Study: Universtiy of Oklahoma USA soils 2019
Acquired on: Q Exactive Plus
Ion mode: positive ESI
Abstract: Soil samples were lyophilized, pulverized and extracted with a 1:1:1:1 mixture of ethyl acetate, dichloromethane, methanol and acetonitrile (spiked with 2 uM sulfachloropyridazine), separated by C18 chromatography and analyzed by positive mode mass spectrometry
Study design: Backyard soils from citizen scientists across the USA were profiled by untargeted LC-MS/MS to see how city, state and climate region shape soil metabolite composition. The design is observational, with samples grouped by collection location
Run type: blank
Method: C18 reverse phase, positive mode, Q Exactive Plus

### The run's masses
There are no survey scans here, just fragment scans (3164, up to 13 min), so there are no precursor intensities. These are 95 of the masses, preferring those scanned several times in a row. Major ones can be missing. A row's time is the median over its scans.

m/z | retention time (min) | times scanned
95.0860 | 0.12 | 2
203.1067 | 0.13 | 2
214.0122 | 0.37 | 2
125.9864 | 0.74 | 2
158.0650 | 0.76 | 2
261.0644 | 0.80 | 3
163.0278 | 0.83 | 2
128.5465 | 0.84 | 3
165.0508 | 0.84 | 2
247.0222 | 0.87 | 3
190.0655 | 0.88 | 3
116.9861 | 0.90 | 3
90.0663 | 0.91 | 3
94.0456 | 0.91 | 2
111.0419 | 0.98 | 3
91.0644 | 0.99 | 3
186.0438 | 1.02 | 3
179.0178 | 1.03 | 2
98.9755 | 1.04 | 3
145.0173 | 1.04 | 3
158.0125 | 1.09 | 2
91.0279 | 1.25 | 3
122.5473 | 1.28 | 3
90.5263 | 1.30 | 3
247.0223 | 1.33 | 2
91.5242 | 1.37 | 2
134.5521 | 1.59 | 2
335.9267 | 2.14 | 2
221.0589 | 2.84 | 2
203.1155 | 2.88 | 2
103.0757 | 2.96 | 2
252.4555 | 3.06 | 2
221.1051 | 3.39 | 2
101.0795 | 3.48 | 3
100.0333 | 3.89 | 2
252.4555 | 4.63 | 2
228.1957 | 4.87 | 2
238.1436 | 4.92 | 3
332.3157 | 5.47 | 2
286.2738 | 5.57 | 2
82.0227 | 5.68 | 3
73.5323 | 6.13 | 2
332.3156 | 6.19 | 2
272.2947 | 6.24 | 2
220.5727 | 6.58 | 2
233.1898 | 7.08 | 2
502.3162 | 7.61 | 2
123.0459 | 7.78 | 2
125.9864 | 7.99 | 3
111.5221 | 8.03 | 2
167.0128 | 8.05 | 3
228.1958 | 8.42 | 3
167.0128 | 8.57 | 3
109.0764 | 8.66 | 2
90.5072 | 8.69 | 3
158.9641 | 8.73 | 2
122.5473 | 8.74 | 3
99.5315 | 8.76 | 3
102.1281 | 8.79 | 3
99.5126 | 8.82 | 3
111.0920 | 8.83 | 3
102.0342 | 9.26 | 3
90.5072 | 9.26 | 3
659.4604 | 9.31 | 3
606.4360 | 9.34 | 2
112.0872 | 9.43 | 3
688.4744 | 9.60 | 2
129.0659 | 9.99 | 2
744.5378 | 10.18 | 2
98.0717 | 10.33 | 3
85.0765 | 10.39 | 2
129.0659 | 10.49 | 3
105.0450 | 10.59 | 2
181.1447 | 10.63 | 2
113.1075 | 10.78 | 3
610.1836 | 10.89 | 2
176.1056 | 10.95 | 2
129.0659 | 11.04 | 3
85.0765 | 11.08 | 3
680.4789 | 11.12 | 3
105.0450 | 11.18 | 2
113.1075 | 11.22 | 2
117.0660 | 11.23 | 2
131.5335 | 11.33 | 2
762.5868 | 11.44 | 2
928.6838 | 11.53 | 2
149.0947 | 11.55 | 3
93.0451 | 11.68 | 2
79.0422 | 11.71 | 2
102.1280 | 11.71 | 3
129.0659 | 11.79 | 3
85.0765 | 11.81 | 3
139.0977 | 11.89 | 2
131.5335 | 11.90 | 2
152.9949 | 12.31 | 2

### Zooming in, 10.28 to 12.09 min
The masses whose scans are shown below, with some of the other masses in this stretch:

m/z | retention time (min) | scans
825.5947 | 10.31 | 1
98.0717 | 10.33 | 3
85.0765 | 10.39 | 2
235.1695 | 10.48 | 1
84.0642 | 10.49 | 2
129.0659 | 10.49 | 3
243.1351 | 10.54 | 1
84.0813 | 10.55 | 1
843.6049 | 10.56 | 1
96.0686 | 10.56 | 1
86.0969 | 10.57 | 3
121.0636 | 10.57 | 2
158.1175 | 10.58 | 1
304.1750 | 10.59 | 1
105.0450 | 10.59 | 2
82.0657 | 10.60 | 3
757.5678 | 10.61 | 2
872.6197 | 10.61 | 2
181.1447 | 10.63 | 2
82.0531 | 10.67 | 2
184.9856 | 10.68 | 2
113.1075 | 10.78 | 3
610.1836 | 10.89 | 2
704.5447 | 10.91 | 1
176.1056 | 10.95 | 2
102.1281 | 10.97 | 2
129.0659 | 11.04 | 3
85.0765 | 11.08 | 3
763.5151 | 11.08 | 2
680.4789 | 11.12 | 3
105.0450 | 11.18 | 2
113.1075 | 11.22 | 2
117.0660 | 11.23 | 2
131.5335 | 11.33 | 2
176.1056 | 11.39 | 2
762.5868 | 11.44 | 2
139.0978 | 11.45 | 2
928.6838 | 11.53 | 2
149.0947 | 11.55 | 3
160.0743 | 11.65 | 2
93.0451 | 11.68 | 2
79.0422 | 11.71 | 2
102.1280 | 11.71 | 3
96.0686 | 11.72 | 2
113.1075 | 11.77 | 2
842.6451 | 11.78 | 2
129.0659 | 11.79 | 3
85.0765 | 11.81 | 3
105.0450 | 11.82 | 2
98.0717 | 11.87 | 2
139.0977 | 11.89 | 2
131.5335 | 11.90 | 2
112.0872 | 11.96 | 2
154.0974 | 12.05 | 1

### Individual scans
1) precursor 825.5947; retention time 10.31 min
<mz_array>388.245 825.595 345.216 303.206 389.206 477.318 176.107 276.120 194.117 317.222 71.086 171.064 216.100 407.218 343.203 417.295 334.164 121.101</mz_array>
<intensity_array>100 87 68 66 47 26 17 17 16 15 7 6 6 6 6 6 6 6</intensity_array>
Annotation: Small ions: 121.101 C9H13+, 71.086 C5H11+.

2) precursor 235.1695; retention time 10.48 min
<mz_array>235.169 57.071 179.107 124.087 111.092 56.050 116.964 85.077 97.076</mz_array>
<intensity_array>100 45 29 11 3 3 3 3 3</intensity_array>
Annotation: Likely 3,5-Ditert-butyl-4-hydroxybenzaldehyde, CC(C)(C)c1cc(C=O)cc(C(C)(C)C)c1O (C15H22O2, [M+H]+).
Peak assignments:
- 235.169 = C15H23O2+ (precursor)
- 179.107 = C11H15O2+ (*c1cc(C=O)cc(C(C)(C)C)c1O)
- 57.071 = C4H9+ (*C(C)(C)C)
Structure candidates for C15H22O2 [M+H]+, most likely first:
- 3,5-Ditert-butyl-4-hydroxybenzaldehyde, CC(C)(C)c1cc(C=O)cc(C(C)(C)C)c1O: 0.75
- 3,5-Di-tert-butylsalicylaldehyde, CC(C)(C)c1cc(C=O)c(O)c(C(C)(C)C)c1: 0.08
- none of these: 0.17

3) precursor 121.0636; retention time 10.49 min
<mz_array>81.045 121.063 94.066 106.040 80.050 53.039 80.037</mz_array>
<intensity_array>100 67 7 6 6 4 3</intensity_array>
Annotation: Small ions: 81.045 C4H5N2+, 80.050 C5H6N+.

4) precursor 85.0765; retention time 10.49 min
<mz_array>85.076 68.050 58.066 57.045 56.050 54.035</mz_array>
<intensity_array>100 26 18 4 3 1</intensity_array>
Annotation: C4H9N2+; most likely C4H8N2 as [M+H]+. No structure assigned.
Peak assignments:
- 85.076 = C4H9N2+ (precursor)
- 68.050 = C4H6N+ (loss of NH3)
- 58.066 = C3H8N+ (loss of HCN)
- 57.045 = C2H5N2+ (loss of C2H4)
- 56.050 = C3H6N+ (loss of CH3N)
Structure candidates for C4H8N2 [M+H]+, most likely first:
- 4-aminobutanenitrile, N#CCCCN: 0.11
- 2-methylpropane-1,3-diimine, CC(C=N)C=N: 0.04
- none of these: 0.85

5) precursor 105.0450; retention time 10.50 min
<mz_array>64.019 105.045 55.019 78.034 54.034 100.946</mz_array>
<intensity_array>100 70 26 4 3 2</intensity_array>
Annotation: Best ion formula, uncertain: C6H5N2+. This scan alone may not settle the call.
Peak assignments:
- 105.045 = C6H5N2+ (precursor)
- 64.019 = C4H2N+ (loss of C2H3N)

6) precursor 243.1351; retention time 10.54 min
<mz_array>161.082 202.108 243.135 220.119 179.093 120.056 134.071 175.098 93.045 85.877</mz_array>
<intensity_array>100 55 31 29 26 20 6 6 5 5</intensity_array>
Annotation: Unassigned.

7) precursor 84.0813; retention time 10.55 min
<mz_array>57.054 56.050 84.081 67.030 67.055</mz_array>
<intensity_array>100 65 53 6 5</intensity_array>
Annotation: C5H10N+; most likely C5H9N as [M+H]+. No structure assigned.

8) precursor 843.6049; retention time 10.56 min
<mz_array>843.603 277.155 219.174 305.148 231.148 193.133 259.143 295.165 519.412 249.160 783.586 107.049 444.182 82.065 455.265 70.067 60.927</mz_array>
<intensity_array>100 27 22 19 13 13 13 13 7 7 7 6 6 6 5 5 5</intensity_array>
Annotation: Precursor loses C2H4O2 to 783.586. Small ions: 82.065 C5H8N+.

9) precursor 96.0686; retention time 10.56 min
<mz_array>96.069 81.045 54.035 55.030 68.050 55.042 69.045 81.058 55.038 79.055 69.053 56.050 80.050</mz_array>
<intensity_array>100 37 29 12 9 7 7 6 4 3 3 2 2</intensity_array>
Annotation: Small ions: 81.045 C4H5N2+, 69.045 C3H5N2+, 68.050 C4H6N+, 56.050 C3H6N+, 55.030 C2H3N2+, 54.035 C3H4N+.

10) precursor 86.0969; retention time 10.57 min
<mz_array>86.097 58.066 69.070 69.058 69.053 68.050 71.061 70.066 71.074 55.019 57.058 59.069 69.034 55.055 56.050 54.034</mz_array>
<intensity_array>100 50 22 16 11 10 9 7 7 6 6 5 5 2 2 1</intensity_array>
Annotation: C5H12N+; most likely C5H11N as [M+H]+. No structure assigned. Likely class: Organonitrogen compounds.
Peak assignments:
- 86.097 = C5H12N+ (precursor)
- 70.066 = C4H8N+ (loss of CH4)
- 69.070 = C5H9+ (loss of NH3)
- 58.066 = C3H8N+ (loss of C2H4)

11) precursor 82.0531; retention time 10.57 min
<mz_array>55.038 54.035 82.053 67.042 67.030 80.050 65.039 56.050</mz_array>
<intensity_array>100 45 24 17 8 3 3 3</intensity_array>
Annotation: Small ions: 67.030 C3H3N2+, 54.035 C3H4N+.

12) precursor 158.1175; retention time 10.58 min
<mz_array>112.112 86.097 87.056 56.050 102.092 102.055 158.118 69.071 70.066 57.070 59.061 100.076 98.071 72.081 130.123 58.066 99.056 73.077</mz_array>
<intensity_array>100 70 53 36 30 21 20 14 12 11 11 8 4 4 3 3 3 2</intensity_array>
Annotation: C8H16NO2+; most likely C8H15NO2 as [M+H]+. No structure assigned.
Peak assignments:
- 158.118 = C8H16NO2+ (precursor)
- 112.112 = C7H14N+ (loss of CH2O2)
- 102.092 = C5H12NO+ (loss of C3H4O)
- 102.055 = C4H8NO2+ (loss of C4H8)
- 100.076 = C5H10NO+ (loss of C3H6O)
- 86.097 = C5H12N+ (loss of C3H4O2)
- 70.066 = C4H8N+ (loss of C4H8O2)
- 69.071 = C5H9+ (loss of C3H7NO2)
- 57.070 = C4H9+ (loss of C4H7NO2)
- 56.050 = C3H6N+ (loss of C5H10O2)
Structure candidates for C8H15NO2 [M+H]+, most likely first:
- 2-(ethenylamino)-4-methylpentanoic acid, C=CNC(CC(C)C)C(=O)O: 0.13
- 2-methyl-4-(2-methylpropyl)-1,3-oxazolidin-5-one, CC(C)CC1NC(C)OC1=O: 0.04
- none of these: 0.83

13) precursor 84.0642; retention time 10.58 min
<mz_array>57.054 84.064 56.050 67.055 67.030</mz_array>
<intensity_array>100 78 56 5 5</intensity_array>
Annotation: Precursor loses HCN to 57.054.

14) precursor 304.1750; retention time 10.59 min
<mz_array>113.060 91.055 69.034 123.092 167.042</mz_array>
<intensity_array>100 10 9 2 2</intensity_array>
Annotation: Likely C=C(C)C(=O)OCCOCCOCCOC(=O)C(=C)C (C14H22O6, [M+NH4]+). Likely class: Carboxylic acids and derivatives.
Peak assignments:
- 113.060 = C6H9O2+ (*CCOC(=O)C(=C)C)
- 91.055 = C7H7+
- 69.034 = C4H5O+ (*C(=O)C(=C)C)
Structure candidates for C14H22O6 [M+NH4]+, most likely first:
- C=C(C)C(=O)OCCOCCOCCOC(=O)C(=C)C: 0.75
- none of these: 0.25

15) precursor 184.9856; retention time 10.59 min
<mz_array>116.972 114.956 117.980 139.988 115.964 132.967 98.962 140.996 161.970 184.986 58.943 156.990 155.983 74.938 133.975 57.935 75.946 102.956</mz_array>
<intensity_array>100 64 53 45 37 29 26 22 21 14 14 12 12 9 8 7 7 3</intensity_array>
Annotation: Likely inorganic or metal-containing ion.

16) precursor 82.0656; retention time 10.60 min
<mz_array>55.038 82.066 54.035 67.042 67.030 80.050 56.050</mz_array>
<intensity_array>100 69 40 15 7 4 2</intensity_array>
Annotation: C5H8N+; most likely C5H7N as [M+H]+. No structure assigned.

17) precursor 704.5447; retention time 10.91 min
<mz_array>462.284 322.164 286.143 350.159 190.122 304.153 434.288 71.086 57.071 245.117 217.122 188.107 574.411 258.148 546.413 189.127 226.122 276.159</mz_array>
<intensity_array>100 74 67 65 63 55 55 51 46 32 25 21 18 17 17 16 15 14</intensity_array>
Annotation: Candidate ion formulas, none certain: C42H74NO7+ 0.61. Top candidate: [M+H]+ of C42H73NO7. Under C42H74NO7+: fragment formulas: 574.411 C34H56NO6+, 546.413 C33H56NO5+, 462.284 C26H40NO6+, 434.288 C25H40NO5+, 350.159 C18H24NO6+, 322.164 C17H24NO5+, 304.153 C17H22NO4+, 286.143 C17H20NO3+, 276.159 C16H22NO3+, 258.148 C16H20NO2+, 245.117 C15H17O3+, 226.122 C15H16NO+, 217.122 C14H17O2+, 190.122 C12H16NO+, 189.127 C13H17O+, 188.107 C12H14NO+, 71.086 C5H11+, 57.071 C4H9+.

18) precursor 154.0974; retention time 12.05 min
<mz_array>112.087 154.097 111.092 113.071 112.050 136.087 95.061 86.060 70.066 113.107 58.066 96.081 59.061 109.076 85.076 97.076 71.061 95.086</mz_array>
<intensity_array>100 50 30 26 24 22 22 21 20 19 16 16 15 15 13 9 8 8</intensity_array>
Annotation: Tentatively N-Acetylhistamine, CC(=O)NCCc1c[nH]cn1 (C7H11N3O, [M+H]+).
Peak assignments:
- 154.097 = C7H12N3O+ (precursor)
- 136.087 = C7H10N3+ (loss of H2O)
- 113.071 = C5H9N2O+ (loss of C2H3N)
- 112.087 = C5H10N3+ (loss of C2H2O)
- 112.050 = C4H6N3O+ (loss of C3H6)
- 111.092 = C6H11N2+ (loss of HNCO)
- 109.076 = C6H9N2+ (loss of CH3NO)
- 97.076 = C5H9N2+ (loss of C2H3NO)
- 96.081 = C6H10N+ (loss of CH2N2O)
- 95.061 = C5H7N2+ (loss of C2H5NO)
- 86.060 = C4H8NO+ (loss of C3H4N2)
- 85.076 = C4H9N2+ (loss of C3H3NO)
- 71.061 = C3H7N2+ (loss of C4H5NO)
- 70.066 = C4H8N+ (loss of C3H4N2O)
- 59.061 = C2H7N2+ (loss of C5H5NO)
- 58.066 = C3H8N+ (loss of C4H4N2O)
Structure candidates for C7H11N3O [M+H]+, most likely first:
- N-Acetylhistamine, CC(=O)NCCc1c[nH]cn1: 0.61
- none of these: 0.39

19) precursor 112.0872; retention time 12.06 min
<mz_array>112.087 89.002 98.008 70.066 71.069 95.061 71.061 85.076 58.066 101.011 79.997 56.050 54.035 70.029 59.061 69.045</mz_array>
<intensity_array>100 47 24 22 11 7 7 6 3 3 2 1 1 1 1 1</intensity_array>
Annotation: Precursor loses NH3 to 95.061, HCN to 85.076. Small ions: 95.061 C5H7N2+, 85.076 C4H9N2+, 71.061 C3H7N2+, 70.066 C4H8N+, 58.066 C3H8N+.

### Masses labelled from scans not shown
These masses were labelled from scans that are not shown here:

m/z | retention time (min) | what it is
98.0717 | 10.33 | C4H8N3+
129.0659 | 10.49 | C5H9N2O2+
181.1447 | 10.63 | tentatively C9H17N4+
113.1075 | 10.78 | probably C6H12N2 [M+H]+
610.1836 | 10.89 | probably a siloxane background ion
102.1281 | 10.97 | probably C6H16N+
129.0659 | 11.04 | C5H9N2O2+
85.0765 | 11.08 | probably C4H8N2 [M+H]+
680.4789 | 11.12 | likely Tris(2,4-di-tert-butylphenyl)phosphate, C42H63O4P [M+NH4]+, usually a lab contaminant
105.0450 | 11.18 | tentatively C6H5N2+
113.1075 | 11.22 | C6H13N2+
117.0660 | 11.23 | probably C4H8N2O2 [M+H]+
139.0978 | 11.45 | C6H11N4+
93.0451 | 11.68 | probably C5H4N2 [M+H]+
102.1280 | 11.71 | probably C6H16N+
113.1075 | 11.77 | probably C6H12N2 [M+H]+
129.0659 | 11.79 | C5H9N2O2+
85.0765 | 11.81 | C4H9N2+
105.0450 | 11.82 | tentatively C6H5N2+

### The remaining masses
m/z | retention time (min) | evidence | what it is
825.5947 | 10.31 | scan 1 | no label
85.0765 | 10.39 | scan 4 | probably C4H8N2 [M+H]+
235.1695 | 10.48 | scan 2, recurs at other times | likely 3,5-Ditert-butyl-4-hydroxybenzaldehyde, C15H22O2 [M+H]+, usually a lab contaminant (perhaps background, or a peak's tail)
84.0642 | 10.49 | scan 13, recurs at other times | no label (perhaps background, or a peak's tail)
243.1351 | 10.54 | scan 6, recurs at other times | no label (perhaps background, or a peak's tail)
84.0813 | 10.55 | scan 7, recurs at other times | probably C5H9N [M+H]+ (perhaps background, or a peak's tail)
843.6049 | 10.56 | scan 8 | no label
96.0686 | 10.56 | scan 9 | no label
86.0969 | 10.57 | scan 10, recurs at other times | probably C5H11N [M+H]+ (perhaps background, or a peak's tail)
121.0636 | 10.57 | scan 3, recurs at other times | no label (perhaps background, or a peak's tail)
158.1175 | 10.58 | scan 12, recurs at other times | probably C8H15NO2 [M+H]+ (perhaps background, or a peak's tail)
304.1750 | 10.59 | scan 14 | likely C=C(C)C(=O)OCCOCCOCCOC(=O)C(=C)C, C14H22O6 [M+NH4]+, usually a lab contaminant
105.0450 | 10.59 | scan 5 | tentatively C6H5N2+
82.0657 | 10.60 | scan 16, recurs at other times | probably C5H7N [M+H]+ (perhaps background, or a peak's tail)
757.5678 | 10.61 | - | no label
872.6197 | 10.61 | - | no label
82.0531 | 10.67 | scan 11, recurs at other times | no label (perhaps background, or a peak's tail)
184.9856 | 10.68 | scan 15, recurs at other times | probably an inorganic or metal-containing ion (perhaps background, or a peak's tail)
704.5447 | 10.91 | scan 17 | no label
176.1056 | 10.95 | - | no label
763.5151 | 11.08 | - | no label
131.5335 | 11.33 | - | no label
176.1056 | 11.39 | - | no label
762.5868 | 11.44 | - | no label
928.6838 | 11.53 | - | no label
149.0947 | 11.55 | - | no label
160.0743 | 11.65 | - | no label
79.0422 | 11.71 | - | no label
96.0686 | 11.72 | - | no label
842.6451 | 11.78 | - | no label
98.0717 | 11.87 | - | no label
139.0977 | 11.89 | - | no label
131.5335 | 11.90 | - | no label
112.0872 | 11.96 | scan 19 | no label
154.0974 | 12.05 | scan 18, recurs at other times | tentatively N-Acetylhistamine, C7H11N3O [M+H]+ (perhaps background, or a peak's tail)